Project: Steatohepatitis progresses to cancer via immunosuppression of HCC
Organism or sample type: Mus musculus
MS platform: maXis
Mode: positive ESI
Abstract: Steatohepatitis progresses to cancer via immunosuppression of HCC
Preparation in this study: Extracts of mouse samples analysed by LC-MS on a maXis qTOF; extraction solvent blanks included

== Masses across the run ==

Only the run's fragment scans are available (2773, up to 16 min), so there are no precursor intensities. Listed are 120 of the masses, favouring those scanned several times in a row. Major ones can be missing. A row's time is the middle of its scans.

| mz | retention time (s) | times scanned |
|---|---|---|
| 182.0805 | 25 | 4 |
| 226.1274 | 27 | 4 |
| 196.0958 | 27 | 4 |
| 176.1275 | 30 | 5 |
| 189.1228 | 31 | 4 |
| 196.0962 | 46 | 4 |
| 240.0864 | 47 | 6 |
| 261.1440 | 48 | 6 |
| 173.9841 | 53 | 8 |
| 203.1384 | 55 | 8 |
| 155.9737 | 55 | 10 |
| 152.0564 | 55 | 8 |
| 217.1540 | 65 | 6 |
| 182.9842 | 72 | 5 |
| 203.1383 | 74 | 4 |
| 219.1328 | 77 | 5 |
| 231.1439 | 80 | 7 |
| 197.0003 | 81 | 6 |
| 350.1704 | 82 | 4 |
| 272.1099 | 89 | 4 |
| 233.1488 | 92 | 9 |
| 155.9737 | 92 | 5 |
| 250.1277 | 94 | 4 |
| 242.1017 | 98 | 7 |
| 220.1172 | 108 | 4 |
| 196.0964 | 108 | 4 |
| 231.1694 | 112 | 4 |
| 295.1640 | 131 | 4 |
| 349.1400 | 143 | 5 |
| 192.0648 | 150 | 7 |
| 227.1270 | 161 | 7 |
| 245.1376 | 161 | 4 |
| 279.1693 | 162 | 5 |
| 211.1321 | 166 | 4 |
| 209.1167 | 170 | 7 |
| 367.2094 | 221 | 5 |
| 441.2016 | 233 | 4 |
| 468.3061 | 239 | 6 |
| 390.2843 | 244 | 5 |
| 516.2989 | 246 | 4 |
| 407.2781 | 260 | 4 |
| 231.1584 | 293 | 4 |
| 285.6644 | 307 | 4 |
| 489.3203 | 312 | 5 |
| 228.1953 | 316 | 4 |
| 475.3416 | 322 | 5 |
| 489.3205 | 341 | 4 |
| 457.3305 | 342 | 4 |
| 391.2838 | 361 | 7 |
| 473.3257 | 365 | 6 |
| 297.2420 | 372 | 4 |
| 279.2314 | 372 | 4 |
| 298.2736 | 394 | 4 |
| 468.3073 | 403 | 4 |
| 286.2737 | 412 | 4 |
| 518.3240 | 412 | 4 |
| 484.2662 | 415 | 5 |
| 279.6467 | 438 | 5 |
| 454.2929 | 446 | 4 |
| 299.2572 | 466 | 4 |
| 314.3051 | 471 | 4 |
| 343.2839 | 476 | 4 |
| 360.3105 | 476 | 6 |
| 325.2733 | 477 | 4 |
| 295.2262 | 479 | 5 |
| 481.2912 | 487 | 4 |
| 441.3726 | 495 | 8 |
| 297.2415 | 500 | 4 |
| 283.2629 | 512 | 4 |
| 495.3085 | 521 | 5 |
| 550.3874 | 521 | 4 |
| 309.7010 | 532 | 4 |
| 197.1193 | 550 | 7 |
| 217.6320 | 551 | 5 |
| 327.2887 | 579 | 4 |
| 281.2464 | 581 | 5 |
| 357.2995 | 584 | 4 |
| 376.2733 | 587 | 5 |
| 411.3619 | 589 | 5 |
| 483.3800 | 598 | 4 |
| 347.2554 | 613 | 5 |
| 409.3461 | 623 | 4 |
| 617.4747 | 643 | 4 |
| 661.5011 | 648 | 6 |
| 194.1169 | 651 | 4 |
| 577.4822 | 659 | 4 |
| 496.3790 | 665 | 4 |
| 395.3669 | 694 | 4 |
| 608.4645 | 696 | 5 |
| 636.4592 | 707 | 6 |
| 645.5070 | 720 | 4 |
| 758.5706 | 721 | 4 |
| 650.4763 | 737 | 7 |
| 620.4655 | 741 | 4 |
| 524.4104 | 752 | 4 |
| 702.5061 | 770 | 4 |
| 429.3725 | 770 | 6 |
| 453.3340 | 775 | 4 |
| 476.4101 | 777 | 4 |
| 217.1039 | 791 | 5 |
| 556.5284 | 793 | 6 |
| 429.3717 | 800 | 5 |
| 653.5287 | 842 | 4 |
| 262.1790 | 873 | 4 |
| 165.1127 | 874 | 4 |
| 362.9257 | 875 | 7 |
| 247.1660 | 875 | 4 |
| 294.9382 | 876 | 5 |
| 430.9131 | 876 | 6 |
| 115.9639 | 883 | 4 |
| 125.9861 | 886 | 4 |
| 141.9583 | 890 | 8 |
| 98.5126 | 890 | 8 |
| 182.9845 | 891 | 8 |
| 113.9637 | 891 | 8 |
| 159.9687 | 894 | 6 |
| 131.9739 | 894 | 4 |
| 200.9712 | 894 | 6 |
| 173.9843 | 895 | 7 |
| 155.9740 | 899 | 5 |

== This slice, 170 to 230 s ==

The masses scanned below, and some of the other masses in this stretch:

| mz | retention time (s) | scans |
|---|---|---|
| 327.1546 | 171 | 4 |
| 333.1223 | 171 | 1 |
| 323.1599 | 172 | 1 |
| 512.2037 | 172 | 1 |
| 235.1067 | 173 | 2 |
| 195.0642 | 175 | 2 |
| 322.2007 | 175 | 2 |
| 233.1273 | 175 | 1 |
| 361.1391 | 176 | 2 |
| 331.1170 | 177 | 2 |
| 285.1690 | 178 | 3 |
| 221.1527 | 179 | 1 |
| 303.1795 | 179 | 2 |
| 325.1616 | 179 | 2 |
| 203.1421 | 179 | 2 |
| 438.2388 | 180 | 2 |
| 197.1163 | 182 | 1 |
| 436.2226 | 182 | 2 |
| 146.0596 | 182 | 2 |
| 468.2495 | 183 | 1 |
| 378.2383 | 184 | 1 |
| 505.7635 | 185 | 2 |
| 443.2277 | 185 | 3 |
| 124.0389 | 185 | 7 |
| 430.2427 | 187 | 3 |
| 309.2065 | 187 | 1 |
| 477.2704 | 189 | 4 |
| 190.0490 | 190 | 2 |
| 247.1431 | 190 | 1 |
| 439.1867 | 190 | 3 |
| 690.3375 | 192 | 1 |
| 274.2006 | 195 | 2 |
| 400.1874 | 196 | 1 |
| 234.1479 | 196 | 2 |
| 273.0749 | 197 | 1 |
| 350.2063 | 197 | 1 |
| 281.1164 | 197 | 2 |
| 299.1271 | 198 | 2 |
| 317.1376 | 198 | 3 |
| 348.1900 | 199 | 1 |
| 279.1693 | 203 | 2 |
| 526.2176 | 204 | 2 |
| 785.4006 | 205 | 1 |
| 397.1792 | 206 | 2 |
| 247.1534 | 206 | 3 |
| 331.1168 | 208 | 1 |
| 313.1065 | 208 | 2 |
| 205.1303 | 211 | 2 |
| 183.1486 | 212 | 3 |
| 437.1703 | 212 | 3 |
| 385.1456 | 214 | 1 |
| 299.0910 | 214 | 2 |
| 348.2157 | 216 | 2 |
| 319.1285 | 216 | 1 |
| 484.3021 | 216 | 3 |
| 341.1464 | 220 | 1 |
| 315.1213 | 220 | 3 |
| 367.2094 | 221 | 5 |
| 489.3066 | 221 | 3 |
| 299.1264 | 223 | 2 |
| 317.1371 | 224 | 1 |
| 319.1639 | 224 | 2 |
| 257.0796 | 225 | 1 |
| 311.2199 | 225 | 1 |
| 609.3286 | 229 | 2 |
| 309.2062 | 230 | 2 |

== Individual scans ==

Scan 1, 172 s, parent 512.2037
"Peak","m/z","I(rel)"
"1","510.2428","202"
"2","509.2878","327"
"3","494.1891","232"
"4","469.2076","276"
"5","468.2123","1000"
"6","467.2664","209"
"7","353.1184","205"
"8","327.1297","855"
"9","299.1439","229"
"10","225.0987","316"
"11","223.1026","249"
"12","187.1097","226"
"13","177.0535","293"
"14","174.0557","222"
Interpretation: Losses from the precursor: CO2 to 468.2123.

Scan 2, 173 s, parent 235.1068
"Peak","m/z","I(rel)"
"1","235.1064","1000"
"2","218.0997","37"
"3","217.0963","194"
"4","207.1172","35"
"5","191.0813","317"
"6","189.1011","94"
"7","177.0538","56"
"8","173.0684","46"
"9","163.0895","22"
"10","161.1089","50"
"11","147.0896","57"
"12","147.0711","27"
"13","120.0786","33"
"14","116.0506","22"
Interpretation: [M+H]+ of C12H14N2O3; best candidate, uncertain: 4-(2-hydroxyethyl)-6,7-dimethyl-1H-quinoxaline-2,3-dione, Cc1cc2[nH]c(=O)c(=O)n(CCO)c2cc1C. Confidence 0.51.
Candidates for C12H14N2O3 [M+H]+, with the chance of each: 4-(2-hydroxyethyl)-6,7-dimethyl-1H-quinoxaline-2,3-dione, Cc1cc2[nH]c(=O)c(=O)n(CCO)c2cc1C (51%) | other (49%)
Peaks: 177.0538 C10H9O3+ (C2H6N2 lost) | 189.1011 C11H13N2O+ (CH2O2 lost) | 191.0813 C10H11N2O2+ (C2H4O lost) | 217.0963 C12H13N2O2+ (H2O lost) | 235.1064 C12H15N2O3+ precursor

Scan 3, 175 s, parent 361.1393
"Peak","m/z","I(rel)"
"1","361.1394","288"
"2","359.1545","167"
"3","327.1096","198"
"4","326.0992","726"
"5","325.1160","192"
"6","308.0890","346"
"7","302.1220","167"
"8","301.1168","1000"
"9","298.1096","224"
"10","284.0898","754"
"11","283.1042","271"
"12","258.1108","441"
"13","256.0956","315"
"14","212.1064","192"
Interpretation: Ion formula probably C18H21N2O6+. This scan alone may not settle the call. Confidence 0.78.
Peaks: 212.1064 C14H14NO+ (C4H7NO5 lost) | 256.0956 C15H14NO3+ (C3H7NO3 lost) | 258.1108 C15H16NO3+ (C3H5NO3 lost) | 283.1042 C13H17NO6+• | 284.0898 C16H14NO4+ (C2H7NO2 lost) | 301.1168 C16H17N2O4+ (C2H4O2 lost) | 308.0890 C18H14NO4+ (2 H2O + NH3 lost) | 325.1160 C18H17N2O4+ (2 H2O lost) | 327.1096 C18H17NO5+• | 361.1394 C18H21N2O6+ precursor

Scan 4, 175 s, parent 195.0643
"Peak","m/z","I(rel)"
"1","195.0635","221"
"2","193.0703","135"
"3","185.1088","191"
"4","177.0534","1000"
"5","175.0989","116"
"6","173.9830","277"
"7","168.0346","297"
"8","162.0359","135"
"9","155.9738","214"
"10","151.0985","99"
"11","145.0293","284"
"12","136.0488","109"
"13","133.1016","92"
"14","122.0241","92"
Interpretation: Ion formula probably C10H11O4+.

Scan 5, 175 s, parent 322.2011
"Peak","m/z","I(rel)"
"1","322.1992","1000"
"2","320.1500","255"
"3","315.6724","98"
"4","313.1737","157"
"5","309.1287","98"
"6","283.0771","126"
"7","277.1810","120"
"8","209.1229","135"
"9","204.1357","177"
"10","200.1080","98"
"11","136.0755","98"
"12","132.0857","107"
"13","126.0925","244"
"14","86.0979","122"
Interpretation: Ion formula probably C18H28NO4+.

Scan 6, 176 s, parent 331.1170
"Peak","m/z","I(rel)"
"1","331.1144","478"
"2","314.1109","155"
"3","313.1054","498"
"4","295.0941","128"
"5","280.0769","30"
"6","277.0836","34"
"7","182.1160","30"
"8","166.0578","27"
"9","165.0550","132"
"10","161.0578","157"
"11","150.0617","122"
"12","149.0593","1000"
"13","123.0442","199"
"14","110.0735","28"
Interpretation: Ion C18H19O6+, likely [M+H]+ of C18H18O6; structure open. Confidence 0.96. Class: Furanoid lignans.
Candidates for C18H18O6 [M+H]+, with the chance of each: 3,4-bis[(3,4-dihydroxyphenyl)methyl]oxolan-2-one, O=C1OCC(Cc2ccc(O)c(O)c2)C1Cc1ccc(O)c(O)c1 (13%) | O=C1OCC(Cc2cc(O)cc(O)c2)C1Cc1cc(O)cc(O)c1 (in silico) (6%) | other (81%)
Peaks: 123.0442 C7H7O2+ | 149.0593 C9H9O2+ (C9H10O4 lost) | 165.0550 C9H9O3+ (C9H10O3 lost) | 295.0941 C18H15O4+ (2 H2O lost) | 313.1054 C18H17O5+ (H2O lost) | 331.1144 C18H19O6+ precursor

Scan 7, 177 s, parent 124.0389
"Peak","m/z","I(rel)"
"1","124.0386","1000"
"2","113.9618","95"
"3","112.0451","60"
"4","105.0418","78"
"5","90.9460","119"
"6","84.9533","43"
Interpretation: Ion formula probably C6H6NO2+.

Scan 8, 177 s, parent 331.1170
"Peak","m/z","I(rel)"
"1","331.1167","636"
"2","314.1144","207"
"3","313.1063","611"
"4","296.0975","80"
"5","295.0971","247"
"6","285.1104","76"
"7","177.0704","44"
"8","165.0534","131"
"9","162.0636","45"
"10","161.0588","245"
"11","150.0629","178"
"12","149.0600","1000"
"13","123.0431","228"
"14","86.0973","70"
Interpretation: Ion C18H19O6+, likely [M+H]+ of C18H18O6; structure open. Confidence 0.94. Class: Furanoid lignans.
Candidates for C18H18O6 [M+H]+, with the chance of each: 3,4-bis[(3,4-dihydroxyphenyl)methyl]oxolan-2-one, O=C1OCC(Cc2ccc(O)c(O)c2)C1Cc1ccc(O)c(O)c1 (13%) | O=C1OCC(Cc2cc(O)cc(O)c2)C1Cc1cc(O)cc(O)c1 (in silico) (6%) | other (81%)
Peaks: 123.0431 C7H7O2+ | 149.0600 C9H9O2+ (C9H10O4 lost) | 161.0588 C10H9O2+ (C8H10O4 lost) | 165.0534 C9H9O3+ (C9H10O3 lost) | 177.0704 C14H9+ (C4H10O6 lost) | 285.1104 C17H17O4+ (CH2O2 lost) | 295.0971 C18H15O4+ (2 H2O lost) | 313.1063 C18H17O5+ (H2O lost) | 314.1144 C18H18O5+• | 331.1167 C18H19O6+ precursor

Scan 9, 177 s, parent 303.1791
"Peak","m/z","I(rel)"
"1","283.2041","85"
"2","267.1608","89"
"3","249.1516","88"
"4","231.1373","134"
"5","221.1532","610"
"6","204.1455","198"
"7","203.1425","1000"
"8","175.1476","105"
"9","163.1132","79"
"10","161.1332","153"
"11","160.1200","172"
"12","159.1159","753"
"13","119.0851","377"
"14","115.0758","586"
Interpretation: Ion C15H27O6+, likely [M+H]+ of C15H26O6; structure open. Confidence 0.73.
Peaks: 115.0758 C6H11O2+ (C9H16O4 lost) | 119.0851 C9H11+ | 159.1159 C12H15+ | 161.1332 C12H17+ | 175.1476 C13H19+ | 203.1425 C14H19O+ | 221.1532 C14H21O2+ | 231.1373 C15H19O2+

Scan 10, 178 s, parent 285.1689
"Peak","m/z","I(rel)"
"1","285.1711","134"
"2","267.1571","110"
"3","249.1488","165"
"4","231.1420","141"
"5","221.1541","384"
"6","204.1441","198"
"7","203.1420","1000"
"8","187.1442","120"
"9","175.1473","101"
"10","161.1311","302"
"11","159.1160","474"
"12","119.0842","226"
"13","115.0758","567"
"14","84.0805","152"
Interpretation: Elutes with scan 9, and the two masses fit one molecule, C15H26O6, as [M+H]+ there and [M+H-H2O]+ here. That would make the ion C15H25O5+.
Peaks: 115.0758 C6H11O2+ (C9H14O3 lost) | 119.0842 C9H11+ (C6H14O5 lost) | 159.1160 C12H15+ | 161.1311 C12H17+ (C3H8O5 lost) | 175.1473 C13H19+ (C2H6O5 lost) | 203.1420 C14H19O+ | 221.1541 C14H21O2+ (CH2O2 + H2O lost) | 249.1488 C15H21O3+ (2 H2O lost) | 267.1571 C15H23O4+ (H2O lost) | 285.1711 C15H25O5+ precursor

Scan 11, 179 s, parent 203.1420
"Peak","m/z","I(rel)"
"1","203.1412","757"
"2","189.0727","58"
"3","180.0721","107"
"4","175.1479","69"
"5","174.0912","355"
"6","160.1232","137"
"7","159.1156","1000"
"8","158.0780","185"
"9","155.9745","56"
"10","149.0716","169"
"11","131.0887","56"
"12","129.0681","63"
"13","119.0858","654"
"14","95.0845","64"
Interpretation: Ion formula C14H19O+; adduct and structure open. Confidence 0.99.
Peaks: 95.0845 C7H11+ (C7H8O lost) | 119.0858 C9H11+ (C5H8O lost) | 159.1156 C12H15+ (C2H4O lost) | 160.1232 C12H16+• | 175.1479 C13H19+ (CO lost) | 203.1412 C14H19O+ precursor

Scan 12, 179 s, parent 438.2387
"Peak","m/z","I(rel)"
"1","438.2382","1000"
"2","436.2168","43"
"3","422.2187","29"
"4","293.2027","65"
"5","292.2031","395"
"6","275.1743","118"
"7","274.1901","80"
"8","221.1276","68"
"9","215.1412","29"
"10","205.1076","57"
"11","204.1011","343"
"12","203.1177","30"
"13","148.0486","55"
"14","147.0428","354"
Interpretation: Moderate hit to Dicoumaroyl Spermidine, O=C(C=Cc1ccc(O)cc1)NCCCCNCCCNC(=O)C=Cc1ccc(O)cc1; C25H31N3O4 as [M+H]+. The formula is firmer than the structure. (Benzenoids > Benzene and substituted derivatives).
Peaks: 203.1177 C12H15N2O+ | 204.1011 C12H14NO2+ | 221.1276 C12H17N2O2+ | 274.1901 C16H24N3O+ (C9H8O3 lost) | 275.1743 C16H23N2O2+ (C9H9NO2 lost) | 293.2027 C20H25N2+ (C5H7NO4 lost) | 438.2382 C25H32N3O4+ precursor

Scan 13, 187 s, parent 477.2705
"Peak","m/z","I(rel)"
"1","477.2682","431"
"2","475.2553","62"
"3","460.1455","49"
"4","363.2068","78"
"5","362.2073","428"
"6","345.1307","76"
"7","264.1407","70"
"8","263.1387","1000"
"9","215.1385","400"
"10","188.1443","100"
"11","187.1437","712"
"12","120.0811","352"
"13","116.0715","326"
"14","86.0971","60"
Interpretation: Ion C24H37N4O6+, likely [M+H]+ of C24H36N4O6; structure open. Confidence 0.97. Class: Polypeptides.
Candidates for C24H36N4O6 [M+H]+, with the chance of each: CCC(C)C(NC(=O)C(N)C(C)O)C(=O)NC(Cc1ccccc1)C(=O)N1CCCC1C(=O)O (in silico) (11%) | CC(C)CC(NC(=O)C(N)C(C)O)C(=O)NC(Cc1ccccc1)C(=O)N1CCCC1C(=O)O (in silico) (6%) | other (83%)
Peaks: 86.0971 C5H12N+ | 116.0715 C5H10NO2+ | 120.0811 C8H10N+ | 187.1437 C9H19N2O2+ | 215.1385 C10H19N2O3+ | 263.1387 C14H19N2O3+ | 362.2073 C19H28N3O4+ (C5H9NO2 lost) | 363.2068 C23H27N2O2+ | 477.2682 C24H37N4O6+ precursor

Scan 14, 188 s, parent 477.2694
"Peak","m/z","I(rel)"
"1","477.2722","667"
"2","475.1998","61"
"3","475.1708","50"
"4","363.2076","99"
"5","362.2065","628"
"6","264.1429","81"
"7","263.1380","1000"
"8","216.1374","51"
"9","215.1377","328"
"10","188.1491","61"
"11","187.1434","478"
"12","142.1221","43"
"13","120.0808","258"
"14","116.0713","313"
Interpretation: Ion C24H37N4O6+, likely [M+H]+ of C24H36N4O6; structure open. Confidence 0.98. Class: Polypeptides.
Candidates for C24H36N4O6 [M+H]+, with the chance of each: CCC(C)C(NC(=O)C(N)C(C)O)C(=O)NC(Cc1ccccc1)C(=O)N1CCCC1C(=O)O (in silico) (11%) | CC(C)CC(NC(=O)C(N)C(C)O)C(=O)NC(Cc1ccccc1)C(=O)N1CCCC1C(=O)O (in silico) (6%) | other (83%)
Peaks: 116.0713 C5H10NO2+ | 120.0808 C8H10N+ | 142.1221 C8H16NO+ | 187.1434 C9H19N2O2+ | 215.1377 C10H19N2O3+ | 216.1374 C14H18NO+ | 263.1380 C14H19N2O3+ | 362.2065 C19H28N3O4+ (C5H9NO2 lost) | 477.2722 C24H37N4O6+ precursor

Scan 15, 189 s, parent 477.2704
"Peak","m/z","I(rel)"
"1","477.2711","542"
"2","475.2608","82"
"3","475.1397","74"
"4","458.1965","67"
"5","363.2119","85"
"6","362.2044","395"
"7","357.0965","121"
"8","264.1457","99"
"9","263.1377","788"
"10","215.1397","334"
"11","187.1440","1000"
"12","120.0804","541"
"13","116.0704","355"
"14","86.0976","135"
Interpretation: Ion C24H37N4O6+, likely [M+H]+ of C24H36N4O6; structure open. Confidence 0.96. Class: Polypeptides.
Candidates for C24H36N4O6 [M+H]+, with the chance of each: CCC(C)C(NC(=O)C(N)C(C)O)C(=O)NC(Cc1ccccc1)C(=O)N1CCCC1C(=O)O (in silico) (11%) | CC(C)CC(NC(=O)C(N)C(C)O)C(=O)NC(Cc1ccccc1)C(=O)N1CCCC1C(=O)O (in silico) (6%) | other (83%)
Peaks: 116.0704 C5H10NO2+ | 120.0804 C8H10N+ | 187.1440 C9H19N2O2+ | 215.1397 C10H19N2O3+ | 263.1377 C14H19N2O3+ | 362.2044 C19H28N3O4+ (C5H9NO2 lost) | 477.2711 C24H37N4O6+ precursor

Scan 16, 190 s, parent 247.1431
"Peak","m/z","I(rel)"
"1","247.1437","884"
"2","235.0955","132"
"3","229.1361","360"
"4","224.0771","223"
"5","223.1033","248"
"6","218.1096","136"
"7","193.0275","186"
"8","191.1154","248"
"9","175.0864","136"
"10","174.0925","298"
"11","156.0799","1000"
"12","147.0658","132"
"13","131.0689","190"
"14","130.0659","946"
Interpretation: Ion formula probably C14H19N2O2+.

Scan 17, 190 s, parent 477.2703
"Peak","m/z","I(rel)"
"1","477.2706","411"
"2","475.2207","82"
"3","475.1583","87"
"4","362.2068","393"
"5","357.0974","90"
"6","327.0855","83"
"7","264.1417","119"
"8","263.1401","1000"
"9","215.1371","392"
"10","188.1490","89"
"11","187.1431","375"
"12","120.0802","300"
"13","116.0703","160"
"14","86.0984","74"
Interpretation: Ion C24H37N4O6+, likely [M+H]+ of C24H36N4O6; structure open. Confidence 0.95. Class: Polypeptides.
Candidates for C24H36N4O6 [M+H]+, with the chance of each: CCC(C)C(NC(=O)C(N)C(C)O)C(=O)NC(Cc1ccccc1)C(=O)N1CCCC1C(=O)O (in silico) (11%) | CC(C)CC(NC(=O)C(N)C(C)O)C(=O)NC(Cc1ccccc1)C(=O)N1CCCC1C(=O)O (in silico) (6%) | other (83%)
Peaks: 116.0703 C5H10NO2+ | 120.0802 C8H10N+ | 187.1431 C9H19N2O2+ | 215.1371 C10H19N2O3+ | 263.1401 C14H19N2O3+ | 362.2068 C19H28N3O4+ (C5H9NO2 lost) | 477.2706 C24H37N4O6+ precursor

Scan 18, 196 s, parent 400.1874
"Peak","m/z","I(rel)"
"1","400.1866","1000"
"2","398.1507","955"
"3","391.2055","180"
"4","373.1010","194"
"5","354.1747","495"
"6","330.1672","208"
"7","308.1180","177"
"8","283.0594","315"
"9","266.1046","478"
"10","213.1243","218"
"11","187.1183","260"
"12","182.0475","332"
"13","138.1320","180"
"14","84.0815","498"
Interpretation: Ion formula probably C24H27NNaO3+.

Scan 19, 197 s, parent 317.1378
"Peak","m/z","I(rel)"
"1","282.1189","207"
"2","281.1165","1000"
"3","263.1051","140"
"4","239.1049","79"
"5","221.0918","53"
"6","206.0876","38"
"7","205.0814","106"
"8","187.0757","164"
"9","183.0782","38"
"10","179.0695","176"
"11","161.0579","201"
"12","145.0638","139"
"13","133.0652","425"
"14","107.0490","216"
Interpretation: Ion C18H21O5+, likely [M+H]+ of C18H20O5; structure open. Confidence 0.97.
Peaks: 107.0490 C7H7O+ | 133.0652 C9H9O+ (C9H12O4 lost) | 145.0638 C10H9O+ (C8H12O4 lost) | 179.0695 C10H11O3+ (C8H10O2 lost) | 187.0757 C12H11O2+ (C6H10O3 lost) | 239.1049 C16H15O2+ (C2H6O3 lost) | 263.1051 C18H15O2+ (3 H2O lost) | 281.1165 C18H17O3+ (2 H2O lost)

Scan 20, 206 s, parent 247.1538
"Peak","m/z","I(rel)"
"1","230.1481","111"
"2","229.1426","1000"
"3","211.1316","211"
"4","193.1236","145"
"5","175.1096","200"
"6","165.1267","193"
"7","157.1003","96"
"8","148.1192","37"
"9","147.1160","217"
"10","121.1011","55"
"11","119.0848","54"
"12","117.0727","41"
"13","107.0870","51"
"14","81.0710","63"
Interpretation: Ion C12H23O5+, likely [M+H]+ of C12H22O5; structure open. Confidence 0.96.
Peaks: 119.0848 C9H11+ | 121.1011 C9H13+ | 147.1160 C11H15+ | 157.1003 C12H13+ | 165.1267 C11H17O+ | 211.1316 C12H19O3+ (2 H2O lost) | 229.1426 C12H21O4+ (H2O lost)

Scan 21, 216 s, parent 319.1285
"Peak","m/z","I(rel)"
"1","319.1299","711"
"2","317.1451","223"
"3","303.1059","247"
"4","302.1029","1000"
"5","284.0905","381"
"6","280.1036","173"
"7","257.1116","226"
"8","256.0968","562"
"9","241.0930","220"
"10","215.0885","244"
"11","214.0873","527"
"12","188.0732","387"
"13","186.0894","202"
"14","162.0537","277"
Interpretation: Ion formula probably C16H19N2O5+. Confidence 0.69.
Peaks: 162.0537 C9H8NO2+ (C7H11NO3 lost) | 214.0873 C13H12NO2+ (C3H7NO3 lost) | 241.0930 C11H15NO5+• | 256.0968 C15H14NO3+ (CH5NO2 lost) | 280.1036 C13H16N2O5+• | 284.0905 C16H14NO4+ (H2O + NH3 lost) | 302.1029 C16H16NO5+ (NH3 lost) | 319.1299 C16H19N2O5+ precursor

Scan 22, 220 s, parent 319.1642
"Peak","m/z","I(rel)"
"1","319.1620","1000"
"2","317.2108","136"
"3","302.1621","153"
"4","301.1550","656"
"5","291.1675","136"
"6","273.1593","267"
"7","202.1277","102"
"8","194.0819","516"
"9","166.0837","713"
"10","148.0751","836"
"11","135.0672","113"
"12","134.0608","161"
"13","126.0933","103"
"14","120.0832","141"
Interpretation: Ion C17H23N2O4+, likely [M+H]+ of C17H22N2O4; structure open. Confidence 0.91.
Peaks: 134.0608 C8H8NO+ (C9H15NO3 lost) | 135.0672 C8H9NO+• | 148.0751 C9H10NO+ (C8H13NO3 lost) | 194.0819 C10H12NO3+ (C7H11NO lost) | 273.1593 C16H21N2O2+ (CH2O2 lost) | 301.1550 C17H21N2O3+ (H2O lost) | 302.1621 C17H22N2O3+• | 319.1620 C17H23N2O4+ precursor

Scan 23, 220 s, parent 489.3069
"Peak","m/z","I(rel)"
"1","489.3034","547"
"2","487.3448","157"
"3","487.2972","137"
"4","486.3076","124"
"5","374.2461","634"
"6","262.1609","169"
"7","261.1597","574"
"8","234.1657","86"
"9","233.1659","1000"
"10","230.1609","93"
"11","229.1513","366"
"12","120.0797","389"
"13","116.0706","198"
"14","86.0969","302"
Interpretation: Ion C26H41N4O5+, likely [M+H]+ of C26H40N4O5; structure open. Confidence 0.94. Class: Polypeptides.
Peaks: 86.0969 C5H12N+ | 116.0706 C5H10NO2+ | 120.0797 C8H10N+ | 233.1659 C14H21N2O+ | 261.1597 C15H21N2O2+ | 489.3034 C26H41N4O5+ precursor

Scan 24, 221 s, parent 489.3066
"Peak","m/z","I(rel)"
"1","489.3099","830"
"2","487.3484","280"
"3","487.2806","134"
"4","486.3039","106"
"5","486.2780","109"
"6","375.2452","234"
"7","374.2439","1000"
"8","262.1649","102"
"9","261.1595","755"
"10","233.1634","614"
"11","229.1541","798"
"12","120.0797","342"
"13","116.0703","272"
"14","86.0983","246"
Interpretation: Ion C26H41N4O5+, likely [M+H]+ of C26H40N4O5; structure open. Confidence 0.95. Class: Polypeptides.
Peaks: 116.0703 C5H10NO2+ | 120.0797 C8H10N+ | 229.1541 C11H21N2O3+ | 233.1634 C14H21N2O+ | 261.1595 C15H21N2O2+ | 374.2439 C21H32N3O3+ (C5H9NO2 lost) | 489.3099 C26H41N4O5+ precursor

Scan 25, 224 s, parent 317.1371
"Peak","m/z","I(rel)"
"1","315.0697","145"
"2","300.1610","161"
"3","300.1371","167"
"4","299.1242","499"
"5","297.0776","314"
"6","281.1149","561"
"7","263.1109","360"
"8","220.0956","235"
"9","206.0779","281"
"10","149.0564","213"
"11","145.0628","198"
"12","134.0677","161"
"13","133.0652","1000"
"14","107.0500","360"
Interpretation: Ion C18H21O5+, likely [M+H]+ of C18H20O5; structure open.

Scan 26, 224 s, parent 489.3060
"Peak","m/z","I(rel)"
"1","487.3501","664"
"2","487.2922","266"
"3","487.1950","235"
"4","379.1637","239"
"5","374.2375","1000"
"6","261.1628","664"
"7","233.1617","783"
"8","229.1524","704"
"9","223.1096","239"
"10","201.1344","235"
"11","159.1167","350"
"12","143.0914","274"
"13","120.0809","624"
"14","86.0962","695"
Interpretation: By mass alone: 159.1167 C12H15+, 143.0914 C5H11N4O+, 120.0809 C8H10N+, 86.0962 C5H12N+.

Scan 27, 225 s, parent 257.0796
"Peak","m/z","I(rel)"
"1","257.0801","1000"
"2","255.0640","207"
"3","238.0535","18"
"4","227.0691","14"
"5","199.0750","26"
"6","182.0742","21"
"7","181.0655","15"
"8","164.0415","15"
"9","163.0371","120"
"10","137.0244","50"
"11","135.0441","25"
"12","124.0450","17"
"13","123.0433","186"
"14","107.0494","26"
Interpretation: Ion C15H13O4+, likely [M+H]+ of C15H12O4; structure open.

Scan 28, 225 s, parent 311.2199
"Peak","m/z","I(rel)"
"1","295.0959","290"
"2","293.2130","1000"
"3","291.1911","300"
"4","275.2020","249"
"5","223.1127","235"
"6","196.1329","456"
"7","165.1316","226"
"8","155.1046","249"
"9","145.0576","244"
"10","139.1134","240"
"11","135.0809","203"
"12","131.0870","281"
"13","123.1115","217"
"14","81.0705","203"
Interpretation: Ion formula probably C18H31O4+. This scan alone may not settle the call. Some main peaks are unassigned, so the spectrum may be mixed.

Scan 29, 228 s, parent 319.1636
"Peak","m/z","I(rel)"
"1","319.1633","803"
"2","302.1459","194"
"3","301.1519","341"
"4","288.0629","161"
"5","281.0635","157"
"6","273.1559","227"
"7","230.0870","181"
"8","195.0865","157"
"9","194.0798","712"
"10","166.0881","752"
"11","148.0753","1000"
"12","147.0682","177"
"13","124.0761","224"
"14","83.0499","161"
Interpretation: Ion formula probably C17H23N2O4+. This scan alone may not settle the call.

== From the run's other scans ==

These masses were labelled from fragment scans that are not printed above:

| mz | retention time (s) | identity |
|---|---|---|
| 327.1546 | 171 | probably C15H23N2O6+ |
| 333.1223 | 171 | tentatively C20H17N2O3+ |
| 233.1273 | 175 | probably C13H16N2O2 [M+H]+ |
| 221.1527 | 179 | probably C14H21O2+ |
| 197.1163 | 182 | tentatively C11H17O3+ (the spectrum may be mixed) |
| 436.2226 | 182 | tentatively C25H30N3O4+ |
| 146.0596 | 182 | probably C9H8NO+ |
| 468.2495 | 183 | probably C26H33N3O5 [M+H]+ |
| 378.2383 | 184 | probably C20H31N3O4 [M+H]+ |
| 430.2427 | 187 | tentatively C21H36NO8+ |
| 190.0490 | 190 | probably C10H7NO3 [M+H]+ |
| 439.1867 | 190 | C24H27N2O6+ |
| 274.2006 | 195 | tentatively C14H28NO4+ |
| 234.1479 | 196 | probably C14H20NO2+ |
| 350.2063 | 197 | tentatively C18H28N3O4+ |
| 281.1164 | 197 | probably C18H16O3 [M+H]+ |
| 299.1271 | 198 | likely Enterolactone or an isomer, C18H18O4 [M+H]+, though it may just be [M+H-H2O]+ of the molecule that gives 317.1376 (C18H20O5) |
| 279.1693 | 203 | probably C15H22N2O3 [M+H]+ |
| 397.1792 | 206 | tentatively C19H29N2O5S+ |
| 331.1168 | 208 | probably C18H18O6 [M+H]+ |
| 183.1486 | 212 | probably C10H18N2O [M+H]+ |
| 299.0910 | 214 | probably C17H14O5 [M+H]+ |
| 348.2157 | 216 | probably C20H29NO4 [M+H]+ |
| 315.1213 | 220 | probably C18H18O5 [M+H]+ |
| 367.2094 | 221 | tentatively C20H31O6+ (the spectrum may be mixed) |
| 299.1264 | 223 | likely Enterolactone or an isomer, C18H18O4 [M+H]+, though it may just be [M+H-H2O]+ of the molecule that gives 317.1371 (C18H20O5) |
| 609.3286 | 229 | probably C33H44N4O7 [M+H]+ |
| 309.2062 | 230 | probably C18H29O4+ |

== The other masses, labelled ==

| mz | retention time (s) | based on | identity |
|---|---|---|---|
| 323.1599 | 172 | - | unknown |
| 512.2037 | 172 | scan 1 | unknown |
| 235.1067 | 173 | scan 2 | tentatively 4-(2-hydroxyethyl)-6,7-dimethyl-1H-quinoxaline-2,3-dione, C12H14N2O3 [M+H]+ |
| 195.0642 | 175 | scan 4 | tentatively C10H11O4+ |
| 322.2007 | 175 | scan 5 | tentatively C18H28NO4+ |
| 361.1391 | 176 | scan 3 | tentatively C18H21N2O6+ |
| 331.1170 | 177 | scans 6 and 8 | probably C18H18O6 [M+H]+ |
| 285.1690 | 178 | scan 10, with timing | probably [M+H-H2O]+ of the molecule that gives 303.1795 (C15H26O6) |
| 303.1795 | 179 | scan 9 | probably C15H26O6 [M+H]+ |
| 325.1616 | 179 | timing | probably [M+Na]+ of the molecule that gives 303.1795 (C15H26O6) |
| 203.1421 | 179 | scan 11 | C14H19O+ |
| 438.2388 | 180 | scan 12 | tentatively Dicoumaroyl Spermidine or an isomer, C25H31N3O4 [M+H]+ |
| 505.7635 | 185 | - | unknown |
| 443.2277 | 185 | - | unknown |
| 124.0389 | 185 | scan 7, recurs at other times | tentatively C6H6NO2+ (perhaps background, or a peak's tail) |
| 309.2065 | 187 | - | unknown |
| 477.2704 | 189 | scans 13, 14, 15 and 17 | probably C24H36N4O6 [M+H]+ |
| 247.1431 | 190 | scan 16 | tentatively C14H19N2O2+ |
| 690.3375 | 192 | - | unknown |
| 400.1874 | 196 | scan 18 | tentatively C24H27NNaO3+ |
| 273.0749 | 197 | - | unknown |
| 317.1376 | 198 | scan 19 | probably C18H20O5 [M+H]+ |
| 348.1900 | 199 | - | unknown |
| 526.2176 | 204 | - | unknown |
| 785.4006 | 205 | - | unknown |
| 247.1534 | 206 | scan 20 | probably C12H22O5 [M+H]+ |
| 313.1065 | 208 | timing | probably [M+H-H2O]+ of the molecule that gives 331.1168 (C18H18O6) |
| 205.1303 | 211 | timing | probably [M+Na]+ of the molecule that gives 183.1486 (C10H18N2O) |
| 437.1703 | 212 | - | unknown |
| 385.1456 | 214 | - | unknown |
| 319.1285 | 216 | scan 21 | tentatively C16H19N2O5+ |
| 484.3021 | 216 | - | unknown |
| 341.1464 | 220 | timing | probably [M+Na]+ of the molecule that gives 319.1639 (C17H22N2O4) |
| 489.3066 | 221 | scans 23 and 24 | probably C26H40N4O5 [M+H]+ |
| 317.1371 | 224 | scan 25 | probably C18H20O5 [M+H]+ |
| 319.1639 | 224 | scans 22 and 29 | probably C17H22N2O4 [M+H]+ |
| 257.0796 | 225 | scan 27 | probably C15H12O4 [M+H]+ |
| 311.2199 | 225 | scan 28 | tentatively C18H31O4+ (the spectrum may be mixed) |

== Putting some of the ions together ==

- At 179 s, 3 masses probably come from one molecule, C15H26O6: 303.1795 [M+H]+, 325.1616 [M+Na]+ and 285.1690 [M+H-H2O]+.
- At 208 s, 2 masses probably come from one molecule, C18H18O6: 331.1168 [M+H]+ and 313.1065 [M+H-H2O]+.
- At 212 s, 2 masses probably come from one molecule, C10H18N2O: 183.1486 [M+H]+ and 205.1303 [M+Na]+.
- At 224 s, 2 masses probably come from one molecule, C17H22N2O4: 319.1639 [M+H]+ and 341.1464 [M+Na]+.